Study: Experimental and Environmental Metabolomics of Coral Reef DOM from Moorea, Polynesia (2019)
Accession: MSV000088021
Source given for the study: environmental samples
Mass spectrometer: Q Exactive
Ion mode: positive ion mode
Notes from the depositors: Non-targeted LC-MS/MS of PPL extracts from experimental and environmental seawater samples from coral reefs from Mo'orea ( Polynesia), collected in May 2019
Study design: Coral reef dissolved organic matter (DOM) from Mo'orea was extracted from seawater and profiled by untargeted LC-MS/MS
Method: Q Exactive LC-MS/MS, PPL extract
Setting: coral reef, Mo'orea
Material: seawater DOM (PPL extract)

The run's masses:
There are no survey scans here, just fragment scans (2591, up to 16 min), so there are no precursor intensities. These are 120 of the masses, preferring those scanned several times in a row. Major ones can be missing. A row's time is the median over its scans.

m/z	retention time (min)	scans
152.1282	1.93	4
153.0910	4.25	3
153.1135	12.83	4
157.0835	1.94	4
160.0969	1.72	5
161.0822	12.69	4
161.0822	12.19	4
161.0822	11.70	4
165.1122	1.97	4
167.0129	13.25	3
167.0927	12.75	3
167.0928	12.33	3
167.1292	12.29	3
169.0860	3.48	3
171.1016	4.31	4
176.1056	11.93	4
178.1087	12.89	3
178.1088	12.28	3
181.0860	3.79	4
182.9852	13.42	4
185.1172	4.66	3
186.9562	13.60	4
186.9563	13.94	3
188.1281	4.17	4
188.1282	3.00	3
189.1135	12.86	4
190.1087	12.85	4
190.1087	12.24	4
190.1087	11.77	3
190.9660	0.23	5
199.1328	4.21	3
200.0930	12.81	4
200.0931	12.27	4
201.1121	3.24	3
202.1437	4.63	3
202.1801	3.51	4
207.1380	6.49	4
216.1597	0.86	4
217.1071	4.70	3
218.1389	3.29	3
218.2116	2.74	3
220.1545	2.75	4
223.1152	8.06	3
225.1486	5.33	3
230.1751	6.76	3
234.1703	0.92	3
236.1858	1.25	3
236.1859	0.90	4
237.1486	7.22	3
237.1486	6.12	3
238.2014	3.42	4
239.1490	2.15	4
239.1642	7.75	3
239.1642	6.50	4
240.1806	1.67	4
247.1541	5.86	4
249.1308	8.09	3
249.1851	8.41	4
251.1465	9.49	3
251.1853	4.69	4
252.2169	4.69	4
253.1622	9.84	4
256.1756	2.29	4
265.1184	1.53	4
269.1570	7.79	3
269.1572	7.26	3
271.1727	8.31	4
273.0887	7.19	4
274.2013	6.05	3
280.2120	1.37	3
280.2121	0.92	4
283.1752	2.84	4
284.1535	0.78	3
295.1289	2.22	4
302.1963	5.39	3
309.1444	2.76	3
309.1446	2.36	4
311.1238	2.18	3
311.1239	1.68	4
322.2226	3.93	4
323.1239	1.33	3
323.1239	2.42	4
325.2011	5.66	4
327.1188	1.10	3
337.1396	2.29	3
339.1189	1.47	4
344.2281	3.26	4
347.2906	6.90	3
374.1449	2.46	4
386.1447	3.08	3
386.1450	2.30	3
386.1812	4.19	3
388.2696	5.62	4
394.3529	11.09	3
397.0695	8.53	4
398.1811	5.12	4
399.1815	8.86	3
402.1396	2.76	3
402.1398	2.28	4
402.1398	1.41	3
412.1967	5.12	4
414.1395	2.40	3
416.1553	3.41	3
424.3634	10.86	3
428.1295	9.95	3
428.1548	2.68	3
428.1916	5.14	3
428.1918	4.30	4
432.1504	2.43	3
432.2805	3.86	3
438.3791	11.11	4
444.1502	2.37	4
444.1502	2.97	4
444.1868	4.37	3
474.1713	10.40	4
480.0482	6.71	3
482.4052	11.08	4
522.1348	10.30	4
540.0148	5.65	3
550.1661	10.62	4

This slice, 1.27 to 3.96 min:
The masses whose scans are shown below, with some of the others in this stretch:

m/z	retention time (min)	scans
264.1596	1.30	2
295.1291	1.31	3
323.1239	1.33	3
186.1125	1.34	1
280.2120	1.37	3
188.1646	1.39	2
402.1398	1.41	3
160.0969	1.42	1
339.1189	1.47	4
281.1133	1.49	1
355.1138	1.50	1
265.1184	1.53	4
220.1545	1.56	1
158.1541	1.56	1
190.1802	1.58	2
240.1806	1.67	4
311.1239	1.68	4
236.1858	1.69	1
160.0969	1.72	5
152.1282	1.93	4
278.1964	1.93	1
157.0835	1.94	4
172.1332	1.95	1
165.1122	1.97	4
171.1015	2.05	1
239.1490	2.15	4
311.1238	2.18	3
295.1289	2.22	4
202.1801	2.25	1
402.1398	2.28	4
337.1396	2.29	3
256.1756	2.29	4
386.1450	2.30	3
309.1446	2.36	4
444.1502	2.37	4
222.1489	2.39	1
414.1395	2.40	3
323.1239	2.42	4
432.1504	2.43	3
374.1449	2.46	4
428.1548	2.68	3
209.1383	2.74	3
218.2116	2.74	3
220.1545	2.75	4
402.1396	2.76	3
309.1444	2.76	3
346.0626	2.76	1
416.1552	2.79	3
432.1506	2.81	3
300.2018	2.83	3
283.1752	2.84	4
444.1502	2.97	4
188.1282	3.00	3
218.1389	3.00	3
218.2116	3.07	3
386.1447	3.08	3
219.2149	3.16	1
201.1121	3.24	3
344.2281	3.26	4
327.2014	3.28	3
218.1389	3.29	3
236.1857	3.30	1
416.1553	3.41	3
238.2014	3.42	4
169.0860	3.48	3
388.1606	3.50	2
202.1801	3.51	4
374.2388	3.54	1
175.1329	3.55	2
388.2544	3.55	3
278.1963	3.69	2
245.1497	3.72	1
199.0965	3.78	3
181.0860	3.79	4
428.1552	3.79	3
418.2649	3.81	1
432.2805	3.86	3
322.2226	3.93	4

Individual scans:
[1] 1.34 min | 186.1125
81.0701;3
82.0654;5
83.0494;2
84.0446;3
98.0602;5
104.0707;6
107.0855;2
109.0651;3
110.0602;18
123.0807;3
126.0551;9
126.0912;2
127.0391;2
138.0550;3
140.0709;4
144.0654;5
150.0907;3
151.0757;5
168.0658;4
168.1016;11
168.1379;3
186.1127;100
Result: The ion is C9H16NO3+. Confidence 1.00.
Peaks: m/z 186.1127 C9H16NO3+ precursor | m/z 168.1016 C9H14NO2+ (H2O lost) | m/z 151.0757 C9H11O2+ (H2O + NH3 lost) | m/z 150.0907 C9H12NO+ (2 H2O lost) | m/z 144.0654 C6H10NO3+ (C3H6 lost) | m/z 140.0709 C7H10NO2+ (C2H6O lost) | m/z 138.0550 C7H8NO2+ | m/z 127.0391 C6H7O3+ (C3H9N lost) | m/z 126.0912 C7H12NO+ (C2H4O2 lost) | m/z 126.0551 C6H8NO2+ (C3H8O lost) | m/z 123.0807 C8H11O+ (CH5NO2 lost) | m/z 110.0602 C6H8NO+ (C3H8O2 lost) | m/z 109.0651 C7H9O+ (C2H7NO2 lost) | m/z 107.0855 C8H11+ (CH5NO3 lost) | m/z 104.0707 C4H10NO2+ (C5H6O lost) | m/z 98.0602 C5H8NO+ (C4H8O2 lost) | m/z 84.0446 C4H6NO+ | m/z 83.0494 C5H7O+ | m/z 82.0654 C5H8N+ | m/z 81.0701 C6H9+

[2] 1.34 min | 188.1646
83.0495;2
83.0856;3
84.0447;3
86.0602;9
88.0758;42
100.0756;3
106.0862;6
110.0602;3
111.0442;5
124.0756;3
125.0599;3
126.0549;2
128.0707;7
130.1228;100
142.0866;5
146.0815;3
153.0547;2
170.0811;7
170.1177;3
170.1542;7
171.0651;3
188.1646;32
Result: Likely formula C10H21NO2 ([M+H]+, ion C10H22NO2+). Confidence 0.96.
Peaks: m/z 188.1646 C10H22NO2+ precursor | m/z 170.1542 C10H20NO+ (H2O lost) | m/z 130.1228 C7H16NO+ (C3H6O lost) | m/z 106.0862 C4H12NO2+ (C6H10 lost) | m/z 88.0758 C4H10NO+ | m/z 86.0602 C4H8NO+

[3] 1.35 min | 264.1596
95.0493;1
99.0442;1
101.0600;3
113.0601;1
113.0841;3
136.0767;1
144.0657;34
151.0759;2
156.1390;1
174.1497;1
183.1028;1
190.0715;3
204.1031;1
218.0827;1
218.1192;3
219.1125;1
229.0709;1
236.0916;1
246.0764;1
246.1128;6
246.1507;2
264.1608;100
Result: The ion is C15H22NO3+. Confidence 0.91.
Peaks: m/z 264.1608 C15H22NO3+ precursor | m/z 156.1390 C9H18NO+ | m/z 151.0759 C9H11O2+ | m/z 144.0657 C6H10NO3+ | m/z 136.0767 C8H10NO+ | m/z 101.0600 C5H9O2+ | m/z 99.0442 C5H7O2+ | m/z 95.0493 C6H7O+

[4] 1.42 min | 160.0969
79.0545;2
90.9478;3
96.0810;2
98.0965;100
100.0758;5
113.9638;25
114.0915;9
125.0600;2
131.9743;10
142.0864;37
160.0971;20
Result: Likely formula C7H13NO3 ([M+H]+, ion C7H14NO3+). Confidence 0.92.
Candidates for C7H13NO3 [M+H]+, with the chance of each: 7-amino-3-oxoheptanoic acid, NCCCCC(=O)CC(=O)O (10%) | not listed (90%)
Peaks: m/z 160.0971 C7H14NO3+ precursor | m/z 142.0864 C7H12NO2+ (H2O lost) | m/z 114.0915 C6H12NO+ (CH2O2 lost) | m/z 100.0758 C5H10NO+ (C2H4O2 lost) | m/z 98.0965 C6H12N+ (CH2O3 lost)

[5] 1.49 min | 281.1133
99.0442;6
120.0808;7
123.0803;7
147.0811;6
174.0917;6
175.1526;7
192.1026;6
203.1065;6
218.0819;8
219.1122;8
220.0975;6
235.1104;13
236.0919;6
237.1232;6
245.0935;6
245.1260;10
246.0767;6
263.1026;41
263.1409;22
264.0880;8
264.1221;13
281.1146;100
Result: The ion is C13H17N2O5+. Confidence 0.99.
Peaks: m/z 281.1146 C13H17N2O5+ precursor | m/z 263.1026 C13H15N2O4+ (H2O lost) | m/z 246.0767 C13H12NO4+ (H2O + NH3 lost) | m/z 237.1232 C12H17N2O3+ (CO2 lost) | m/z 236.0919 C12H14NO4+ (CH3NO lost) | m/z 220.0975 C12H14NO3+ (CH3NO2 lost) | m/z 219.1122 C12H15N2O2+ (CH2O3 lost) | m/z 218.0819 C12H12NO3+ (CH5NO2 lost) | m/z 192.1026 C11H14NO2+ (C2H3NO3 lost) | m/z 174.0917 C11H12NO+ | m/z 147.0811 C10H11O+ | m/z 123.0803 C8H11O+ | m/z 120.0808 C8H10N+ | m/z 99.0442 C5H7O2+

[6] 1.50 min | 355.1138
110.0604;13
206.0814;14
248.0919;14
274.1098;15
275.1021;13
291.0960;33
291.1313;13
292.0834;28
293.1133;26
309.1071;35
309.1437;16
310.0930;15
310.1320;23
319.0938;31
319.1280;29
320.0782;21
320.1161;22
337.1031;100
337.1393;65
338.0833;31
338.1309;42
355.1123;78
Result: Likely formula C15H18N2O8 ([M+H]+, ion C15H19N2O8+).

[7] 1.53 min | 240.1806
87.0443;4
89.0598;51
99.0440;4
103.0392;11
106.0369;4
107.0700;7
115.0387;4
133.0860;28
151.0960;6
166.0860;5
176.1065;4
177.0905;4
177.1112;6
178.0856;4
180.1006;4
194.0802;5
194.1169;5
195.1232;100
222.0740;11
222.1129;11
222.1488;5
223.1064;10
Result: Likely formula C10H22O5 ([M+NH4]+, ion C10H26NO5+). Confidence 0.91. Likely class: Organooxygen compounds.
Candidates for C10H22O5 [M+NH4]+, with the chance of each: 3,6,9,12-Tetraoxatetradecan-1-ol, CCOCCOCCOCCOCCO (43%) | not listed (57%)
Peaks: m/z 195.1232 C8H19O5+ (C2H7N lost) | m/z 151.0960 C6H15O4+ (C4H11NO lost) | m/z 107.0700 C4H11O3+ | m/z 103.0392 C4H7O3+ | m/z 99.0440 C5H7O2+ | m/z 89.0598 C4H9O2+

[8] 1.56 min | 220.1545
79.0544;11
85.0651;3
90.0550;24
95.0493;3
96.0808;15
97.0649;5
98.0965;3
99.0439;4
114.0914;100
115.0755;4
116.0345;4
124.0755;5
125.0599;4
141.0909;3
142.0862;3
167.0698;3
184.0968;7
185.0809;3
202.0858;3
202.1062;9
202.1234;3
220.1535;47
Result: Likely formula C10H21NO4 ([M+H]+, ion C10H22NO4+). Confidence 0.98.
Candidates for C10H21NO4 [M+H]+, with the chance of each: NCCCCCC(=O)OCCOCCO (in silico) (16%) | not listed (84%)
Peaks: m/z 220.1535 C10H22NO4+ precursor | m/z 124.0755 C7H10NO+ | m/z 116.0345 C4H6NO3+ | m/z 115.0755 C6H11O2+ | m/z 114.0914 C6H12NO+ | m/z 97.0649 C6H9O+ | m/z 96.0808 C6H10N+ | m/z 90.0550 C3H8NO2+ | m/z 79.0544 C6H7+

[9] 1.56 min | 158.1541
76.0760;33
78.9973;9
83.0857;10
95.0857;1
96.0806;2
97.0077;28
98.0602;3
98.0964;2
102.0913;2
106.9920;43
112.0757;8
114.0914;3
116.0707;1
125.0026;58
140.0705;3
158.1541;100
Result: Likely formula C9H19NO ([M+H]+, ion C9H20NO+).

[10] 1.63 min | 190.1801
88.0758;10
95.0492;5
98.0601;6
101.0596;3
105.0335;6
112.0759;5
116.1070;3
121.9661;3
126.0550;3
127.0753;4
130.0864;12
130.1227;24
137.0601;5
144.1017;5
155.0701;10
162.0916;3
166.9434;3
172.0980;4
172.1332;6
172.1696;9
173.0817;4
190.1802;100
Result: Likely formula C10H23NO2 ([M+H]+, ion C10H24NO2+).

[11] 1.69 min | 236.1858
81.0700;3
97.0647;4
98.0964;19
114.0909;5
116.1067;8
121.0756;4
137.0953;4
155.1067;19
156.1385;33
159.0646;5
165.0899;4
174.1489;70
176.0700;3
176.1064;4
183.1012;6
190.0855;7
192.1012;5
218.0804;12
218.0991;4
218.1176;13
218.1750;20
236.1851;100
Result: Likely formula C11H25NO4 ([M+H]+, ion C11H26NO4+). Confidence 0.90.
Candidates for C11H25NO4 [M+H]+, with the chance of each: CC(O)CN(CC(C)O)CC(C)OCCO (38%) | not listed (62%)
Peaks: m/z 236.1851 C11H26NO4+ precursor | m/z 218.1750 C11H24NO3+ (H2O lost) | m/z 174.1489 C9H20NO2+ (C2H6O2 lost) | m/z 156.1385 C9H18NO+ | m/z 155.1067 C9H15O2+ | m/z 137.0953 C9H13O+ | m/z 116.1067 C6H14NO+ | m/z 114.0909 C6H12NO+ | m/z 98.0964 C6H12N+ | m/z 97.0647 C6H9O+ | m/z 81.0700 C6H9+

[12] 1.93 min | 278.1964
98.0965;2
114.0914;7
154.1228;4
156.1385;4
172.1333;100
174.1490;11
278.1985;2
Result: The ion is C13H28NO5+. This scan alone may not settle the call. Confidence 0.97.
Peaks: m/z 278.1985 C13H28NO5+ precursor | m/z 174.1490 C9H20NO2+ | m/z 172.1333 C9H18NO2+

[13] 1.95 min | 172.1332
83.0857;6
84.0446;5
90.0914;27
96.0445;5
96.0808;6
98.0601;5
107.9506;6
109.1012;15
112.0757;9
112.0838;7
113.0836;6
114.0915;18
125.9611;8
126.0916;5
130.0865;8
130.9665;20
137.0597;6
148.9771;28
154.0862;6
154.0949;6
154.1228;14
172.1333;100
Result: The ion is C9H18NO2+. Confidence 1.00.
Peaks: m/z 172.1333 C9H18NO2+ precursor | m/z 154.1228 C9H16NO+ (H2O lost) | m/z 130.0865 C6H12NO2+ (C3H6 lost) | m/z 126.0916 C7H12NO+ (C2H6O lost) | m/z 114.0915 C6H12NO+ (C3H6O lost) | m/z 112.0757 C6H10NO+ (C3H8O lost) | m/z 109.1012 C8H13+ (CH5NO2 lost) | m/z 98.0601 C5H8NO+ (C4H10O lost) | m/z 96.0808 C6H10N+ (C3H8O2 lost) | m/z 90.0914 C4H12NO+ (C5H6O lost) | m/z 84.0446 C4H6NO+ (C5H12O lost) | m/z 83.0857 C6H11+ (C3H7NO2 lost)

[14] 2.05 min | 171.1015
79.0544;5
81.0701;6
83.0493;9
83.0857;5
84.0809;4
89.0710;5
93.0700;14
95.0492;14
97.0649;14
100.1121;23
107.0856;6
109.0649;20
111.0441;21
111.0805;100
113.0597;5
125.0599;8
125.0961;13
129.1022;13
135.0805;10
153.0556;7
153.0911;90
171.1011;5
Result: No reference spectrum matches. Formula: undetermined. Losses from the precursor: H2O to 153.0911, 2 H2O to 135.0805, CH2O2 to 125.0961, C2H4O2 to 111.0805. Fragments with one fitting formula: 153.0911 C9H13O2+, 129.1022 C6H13N2O+, 125.0961 C8H13O+, 125.0599 C7H9O2+, 113.0597 C6H9O2+, 111.0805 C7H11O+, 111.0441 C6H7O2+, 109.0649 C7H9O+, 107.0856 C8H11+, 97.0649 C6H9O+, 95.0492 C6H7O+, 93.0700 C7H9+, 83.0493 C5H7O+, 81.0701 C6H9+.

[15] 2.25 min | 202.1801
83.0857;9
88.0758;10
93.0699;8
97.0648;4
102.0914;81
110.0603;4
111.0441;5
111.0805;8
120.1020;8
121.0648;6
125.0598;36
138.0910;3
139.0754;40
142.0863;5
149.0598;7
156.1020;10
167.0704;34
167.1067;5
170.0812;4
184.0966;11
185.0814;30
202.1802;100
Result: The ion is C11H24NO2+.

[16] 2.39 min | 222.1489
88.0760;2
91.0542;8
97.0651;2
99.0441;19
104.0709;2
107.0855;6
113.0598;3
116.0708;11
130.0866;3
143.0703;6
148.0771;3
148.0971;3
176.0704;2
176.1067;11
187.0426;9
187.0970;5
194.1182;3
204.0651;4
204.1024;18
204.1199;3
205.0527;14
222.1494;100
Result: The ion is C13H20NO2+. This scan alone may not settle the call. Confidence 0.96.
Peaks: m/z 222.1494 C13H20NO2+ precursor | m/z 194.1182 C11H16NO2+ (C2H4 lost) | m/z 176.1067 C11H14NO+ (C2H6O lost) | m/z 130.0866 C6H12NO2+ (C7H8 lost) | m/z 116.0708 C5H10NO2+ | m/z 113.0598 C6H9O2+ | m/z 107.0855 C8H11+ | m/z 104.0709 C4H10NO2+ | m/z 99.0441 C5H7O2+ | m/z 97.0651 C6H9O+ | m/z 91.0542 C7H7+ | m/z 88.0760 C4H10NO+

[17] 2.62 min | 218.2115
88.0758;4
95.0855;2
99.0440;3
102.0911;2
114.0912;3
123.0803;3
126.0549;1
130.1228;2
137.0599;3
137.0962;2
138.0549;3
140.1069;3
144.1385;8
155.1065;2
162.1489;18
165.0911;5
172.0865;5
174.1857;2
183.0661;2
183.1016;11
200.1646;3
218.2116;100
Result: [M]+ of C12H28NO2; a weak lead is dibutyl-bis(2-hydroxyethyl)azanium, CCCC[N+](CCO)(CCO)CCCC or something close to it.

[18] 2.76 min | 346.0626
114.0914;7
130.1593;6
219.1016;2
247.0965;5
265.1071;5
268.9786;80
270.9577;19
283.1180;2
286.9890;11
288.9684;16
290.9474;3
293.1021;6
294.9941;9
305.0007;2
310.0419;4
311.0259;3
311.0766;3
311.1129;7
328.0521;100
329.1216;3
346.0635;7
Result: Likely metal adduct ion. Confidence 0.57.

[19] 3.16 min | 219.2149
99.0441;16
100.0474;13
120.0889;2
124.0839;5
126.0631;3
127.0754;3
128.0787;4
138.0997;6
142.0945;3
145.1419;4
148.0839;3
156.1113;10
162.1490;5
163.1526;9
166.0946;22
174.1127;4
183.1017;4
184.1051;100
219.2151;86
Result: Best ion formula, uncertain: C12H28NO2+. What was isolated is the M+1 isotope of that ion.

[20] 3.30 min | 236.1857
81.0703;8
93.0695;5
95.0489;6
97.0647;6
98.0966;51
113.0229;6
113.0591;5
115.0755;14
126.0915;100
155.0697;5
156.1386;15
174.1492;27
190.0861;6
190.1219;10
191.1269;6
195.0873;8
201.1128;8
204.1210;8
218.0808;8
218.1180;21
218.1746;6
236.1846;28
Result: The ion is C11H26NO4+. This scan alone may not settle the call. Confidence 0.97.
Peaks: m/z 236.1846 C11H26NO4+ precursor | m/z 218.1746 C11H24NO3+ (H2O lost) | m/z 174.1492 C9H20NO2+ (C2H6O2 lost) | m/z 156.1386 C9H18NO+ | m/z 126.0915 C7H12NO+ | m/z 115.0755 C6H11O2+ | m/z 113.0591 C6H9O2+ | m/z 98.0966 C6H12N+ | m/z 97.0647 C6H9O+ | m/z 95.0489 C6H7O+ | m/z 93.0695 C7H9+ | m/z 81.0703 C6H9+

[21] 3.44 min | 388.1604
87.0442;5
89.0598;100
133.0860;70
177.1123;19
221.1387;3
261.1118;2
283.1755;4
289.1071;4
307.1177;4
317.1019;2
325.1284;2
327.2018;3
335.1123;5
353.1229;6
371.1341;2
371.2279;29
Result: Likely formula C17H22O9 ([M+NH4]+, ion C17H26NO9+). Confidence 0.87.
Peaks: m/z 353.1229 C17H21O8+ (H2O + NH3 lost) | m/z 335.1123 C17H19O7+ (2 H2O + NH3 lost) | m/z 177.1123 C8H17O4+ | m/z 133.0860 C6H13O3+ | m/z 89.0598 C4H9O2+ | m/z 87.0442 C4H7O2+

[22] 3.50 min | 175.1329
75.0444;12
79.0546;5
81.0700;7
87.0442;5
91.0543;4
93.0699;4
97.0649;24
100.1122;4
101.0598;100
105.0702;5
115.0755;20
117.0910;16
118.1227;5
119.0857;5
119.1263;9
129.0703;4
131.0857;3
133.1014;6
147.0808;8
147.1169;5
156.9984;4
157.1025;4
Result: Likely formula C9H18O3 ([M+H]+, ion C9H19O3+). Confidence 0.90.
Peaks: m/z 117.0910 C6H13O2+ (C3H6O lost) | m/z 115.0755 C6H11O2+ (C3H8O lost) | m/z 105.0702 C8H9+ | m/z 101.0598 C5H9O2+ (C4H10O lost) | m/z 97.0649 C6H9O+ | m/z 93.0699 C7H9+ | m/z 87.0442 C4H7O2+ (C5H12O lost) | m/z 81.0700 C6H9+ | m/z 79.0546 C6H7+ | m/z 75.0444 C3H7O2+

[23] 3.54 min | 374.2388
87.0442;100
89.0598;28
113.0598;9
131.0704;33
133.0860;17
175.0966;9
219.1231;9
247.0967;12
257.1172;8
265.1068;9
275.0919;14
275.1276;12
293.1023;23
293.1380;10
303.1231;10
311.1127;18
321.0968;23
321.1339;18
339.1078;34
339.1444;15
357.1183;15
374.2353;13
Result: The ion is C15H36NO9+. This scan alone may not settle the call.

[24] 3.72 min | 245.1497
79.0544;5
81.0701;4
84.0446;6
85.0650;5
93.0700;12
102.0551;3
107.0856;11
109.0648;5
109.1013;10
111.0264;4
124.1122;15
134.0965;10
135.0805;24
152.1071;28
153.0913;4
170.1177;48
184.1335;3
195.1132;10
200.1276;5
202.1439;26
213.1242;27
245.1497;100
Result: Likely formula C11H20N2O4 ([M+H]+, ion C11H21N2O4+). Confidence 0.87.
Peaks: m/z 245.1497 C11H21N2O4+ precursor | m/z 213.1242 C10H17N2O3+ (CH4O lost) | m/z 202.1439 C10H20NO3+ (HNCO lost) | m/z 200.1276 C10H18NO3+ (CH3NO lost) | m/z 195.1132 C10H15N2O2+ | m/z 184.1335 C10H18NO2+ (CH3NO2 lost) | m/z 170.1177 C9H16NO2+ (C2H5NO2 lost) | m/z 153.0913 C9H13O2+ (C2H8N2O2 lost) | m/z 152.1071 C9H14NO+ (C2H7NO3 lost) | m/z 135.0805 C9H11O+ | m/z 134.0965 C9H12N+ | m/z 124.1122 C8H14N+ | m/z 109.1013 C8H13+ | m/z 109.0648 C7H9O+ | m/z 107.0856 C8H11+ | m/z 102.0551 C4H8NO2+ | m/z 93.0700 C7H9+ | m/z 85.0650 C5H9O+ | m/z 84.0446 C4H6NO+ | m/z 81.0701 C6H9+ | m/z 79.0544 C6H7+

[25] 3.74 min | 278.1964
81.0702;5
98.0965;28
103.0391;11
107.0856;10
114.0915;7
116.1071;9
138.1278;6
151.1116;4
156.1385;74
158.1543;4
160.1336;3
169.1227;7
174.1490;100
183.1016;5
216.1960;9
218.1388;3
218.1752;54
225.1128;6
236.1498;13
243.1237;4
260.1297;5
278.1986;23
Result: Best ion formula, uncertain: C13H28NO5+. Confidence 0.83.
Peaks: m/z 278.1986 C13H28NO5+ precursor | m/z 236.1498 C10H22NO5+ (C3H6 lost) | m/z 218.1752 C11H24NO3+ (C2H4O2 lost) | m/z 216.1960 C12H26NO2+ (CH2O3 lost) | m/z 183.1016 C10H15O3+ | m/z 174.1490 C9H20NO2+ | m/z 169.1227 C10H17O2+ | m/z 158.1543 C9H20NO+ | m/z 156.1385 C9H18NO+ | m/z 138.1278 C9H16N+ | m/z 116.1071 C6H14NO+ | m/z 114.0915 C6H12NO+ | m/z 107.0856 C8H11+ | m/z 103.0391 C4H7O3+ | m/z 98.0965 C6H12N+ | m/z 81.0702 C6H9+

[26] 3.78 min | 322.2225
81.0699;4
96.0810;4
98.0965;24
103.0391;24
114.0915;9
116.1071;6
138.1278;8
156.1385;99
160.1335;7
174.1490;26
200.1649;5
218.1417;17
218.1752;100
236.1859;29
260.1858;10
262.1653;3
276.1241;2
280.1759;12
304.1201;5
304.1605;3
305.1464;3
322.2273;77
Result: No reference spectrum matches. Tentative formulas, best first: C15H32NO6+, score 0.83. If C15H32NO6+: fragment formulas: 280.1759 C12H26NO6+, 260.1858 C13H26NO4+, 236.1859 C11H26NO4+, 218.1752 C11H24NO3+, 200.1649 C11H22NO2+, 174.1490 C9H20NO2+, 160.1335 C8H18NO2+, 156.1385 C9H18NO+, 103.0391 C4H7O3+, 81.0699 C6H9+. Losses from the precursor: C3H6 to 280.1759.

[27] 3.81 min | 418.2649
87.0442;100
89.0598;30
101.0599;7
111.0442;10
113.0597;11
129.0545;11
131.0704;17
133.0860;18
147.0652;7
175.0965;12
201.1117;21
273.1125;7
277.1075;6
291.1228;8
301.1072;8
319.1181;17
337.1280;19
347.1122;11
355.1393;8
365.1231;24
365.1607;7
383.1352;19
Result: Likely formula C17H36O10 ([M+NH4]+, ion C17H40NO10+). Confidence 0.80.
Peaks: m/z 201.1117 C10H17O4+ | m/z 175.0965 C8H15O4+ | m/z 147.0652 C6H11O4+ | m/z 133.0860 C6H13O3+ | m/z 131.0704 C6H11O3+ | m/z 129.0545 C6H9O3+ | m/z 113.0597 C6H9O2+ | m/z 111.0442 C6H7O2+ | m/z 101.0599 C5H9O2+ | m/z 89.0598 C4H9O2+ | m/z 87.0442 C4H7O2+

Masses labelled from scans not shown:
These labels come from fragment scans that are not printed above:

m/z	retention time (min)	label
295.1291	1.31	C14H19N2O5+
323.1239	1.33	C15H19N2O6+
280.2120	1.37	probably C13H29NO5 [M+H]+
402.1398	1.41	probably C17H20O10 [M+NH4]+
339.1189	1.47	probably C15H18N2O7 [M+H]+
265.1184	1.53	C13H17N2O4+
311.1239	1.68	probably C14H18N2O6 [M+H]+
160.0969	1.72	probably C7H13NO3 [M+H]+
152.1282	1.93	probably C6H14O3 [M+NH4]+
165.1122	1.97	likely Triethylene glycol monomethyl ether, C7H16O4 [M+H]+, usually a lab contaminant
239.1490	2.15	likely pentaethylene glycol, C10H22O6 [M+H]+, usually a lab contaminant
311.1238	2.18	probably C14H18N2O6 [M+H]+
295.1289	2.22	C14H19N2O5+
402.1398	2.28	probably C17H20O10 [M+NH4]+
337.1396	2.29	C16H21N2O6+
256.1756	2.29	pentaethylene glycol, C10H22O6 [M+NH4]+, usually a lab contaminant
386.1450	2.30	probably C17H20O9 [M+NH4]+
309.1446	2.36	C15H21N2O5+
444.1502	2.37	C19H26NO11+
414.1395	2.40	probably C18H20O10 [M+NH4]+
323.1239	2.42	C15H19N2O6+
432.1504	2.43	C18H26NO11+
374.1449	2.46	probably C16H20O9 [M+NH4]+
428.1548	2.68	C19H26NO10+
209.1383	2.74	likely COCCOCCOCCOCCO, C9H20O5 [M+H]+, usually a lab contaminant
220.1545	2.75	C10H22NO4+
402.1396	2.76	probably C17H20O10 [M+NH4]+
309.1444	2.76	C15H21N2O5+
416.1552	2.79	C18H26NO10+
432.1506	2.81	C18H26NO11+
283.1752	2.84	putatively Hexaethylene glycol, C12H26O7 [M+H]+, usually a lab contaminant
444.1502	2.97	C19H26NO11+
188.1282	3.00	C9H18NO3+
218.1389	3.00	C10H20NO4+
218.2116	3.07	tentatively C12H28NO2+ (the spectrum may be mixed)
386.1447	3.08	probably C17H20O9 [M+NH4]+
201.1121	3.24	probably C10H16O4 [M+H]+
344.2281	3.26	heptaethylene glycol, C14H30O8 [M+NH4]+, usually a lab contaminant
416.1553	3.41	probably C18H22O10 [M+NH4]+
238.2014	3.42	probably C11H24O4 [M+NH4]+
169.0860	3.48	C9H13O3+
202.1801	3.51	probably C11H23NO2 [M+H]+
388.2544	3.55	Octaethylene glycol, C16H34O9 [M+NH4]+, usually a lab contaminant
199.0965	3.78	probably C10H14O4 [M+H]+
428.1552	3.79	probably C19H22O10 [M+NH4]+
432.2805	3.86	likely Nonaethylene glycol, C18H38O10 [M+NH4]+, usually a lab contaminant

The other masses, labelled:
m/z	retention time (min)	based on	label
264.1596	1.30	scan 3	C15H22NO3+
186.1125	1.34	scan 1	C9H16NO3+
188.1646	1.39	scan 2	probably C10H21NO2 [M+H]+
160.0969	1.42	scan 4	probably C7H13NO3 [M+H]+
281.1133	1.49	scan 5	C13H17N2O5+
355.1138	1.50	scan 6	probably C15H18N2O8 [M+H]+
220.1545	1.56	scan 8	probably C10H21NO4 [M+H]+
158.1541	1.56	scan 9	probably C9H19NO [M+H]+
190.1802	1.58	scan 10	probably C10H23NO2 [M+H]+
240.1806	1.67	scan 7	probably C10H22O5 [M+NH4]+
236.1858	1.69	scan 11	probably C11H25NO4 [M+H]+
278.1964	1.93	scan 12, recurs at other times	probably C13H28NO5+ (perhaps background, or a peak's tail)
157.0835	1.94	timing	probably [M+Na]+ of the molecule that gives 152.1282 (C6H14O3)
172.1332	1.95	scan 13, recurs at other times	C9H18NO2+ (perhaps background, or a peak's tail)
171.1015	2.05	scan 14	no label
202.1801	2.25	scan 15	probably C11H24NO2+
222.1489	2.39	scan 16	probably C13H20NO2+
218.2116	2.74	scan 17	tentatively dibutyl-bis(2-hydroxyethyl)azanium or an isomer, C12H28NO2 [M]+
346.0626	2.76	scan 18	probably a metal adduct ion
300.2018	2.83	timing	probably [M+NH4]+ of the molecule that gives 283.1752 (putatively Hexaethylene glycol), usually a lab contaminant
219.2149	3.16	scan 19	perhaps an isotope peak of C12H28NO2+
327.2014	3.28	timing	probably [M+H]+ of the molecule that gives 344.2281 (heptaethylene glycol), usually a lab contaminant
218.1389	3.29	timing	probably [M+NH4]+ of the molecule that gives 201.1121 (C10H16O4)
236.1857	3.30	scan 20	probably C11H26NO4+
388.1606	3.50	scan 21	probably C17H22O9 [M+NH4]+
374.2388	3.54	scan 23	probably C15H36NO9+
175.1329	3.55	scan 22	probably C9H18O3 [M+H]+
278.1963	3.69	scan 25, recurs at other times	tentatively C13H28NO5+ (perhaps background, or a peak's tail)
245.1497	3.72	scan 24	probably C11H20N2O4 [M+H]+
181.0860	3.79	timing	probably [M+H-H2O]+ of the molecule that gives 199.0965 (C10H14O4)
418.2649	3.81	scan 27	probably C17H36O10 [M+NH4]+
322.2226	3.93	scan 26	no label

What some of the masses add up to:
- At 1.93 min, 2 masses probably come from one molecule, C6H14O3: 152.1282 [M+NH4]+ and 157.0835 [M+Na]+.
- At 2.84 min, 2 masses probably come from one molecule, putatively Hexaethylene glycol (C12H26O7), usually a lab contaminant: 283.1752 [M+H]+ and 300.2018 [M+NH4]+.
- At 3.24 min, 2 masses probably come from one molecule, C10H16O4: 201.1121 [M+H]+ and 218.1389 [M+NH4]+.
- At 3.26 min, 2 masses probably come from one molecule, heptaethylene glycol (C14H30O8), usually a lab contaminant: 344.2281 [M+NH4]+ and 327.2014 [M+H]+.
- At 3.78 min, 2 masses probably come from one molecule, C10H14O4: 199.0965 [M+H]+ and 181.0860 [M+H-H2O]+.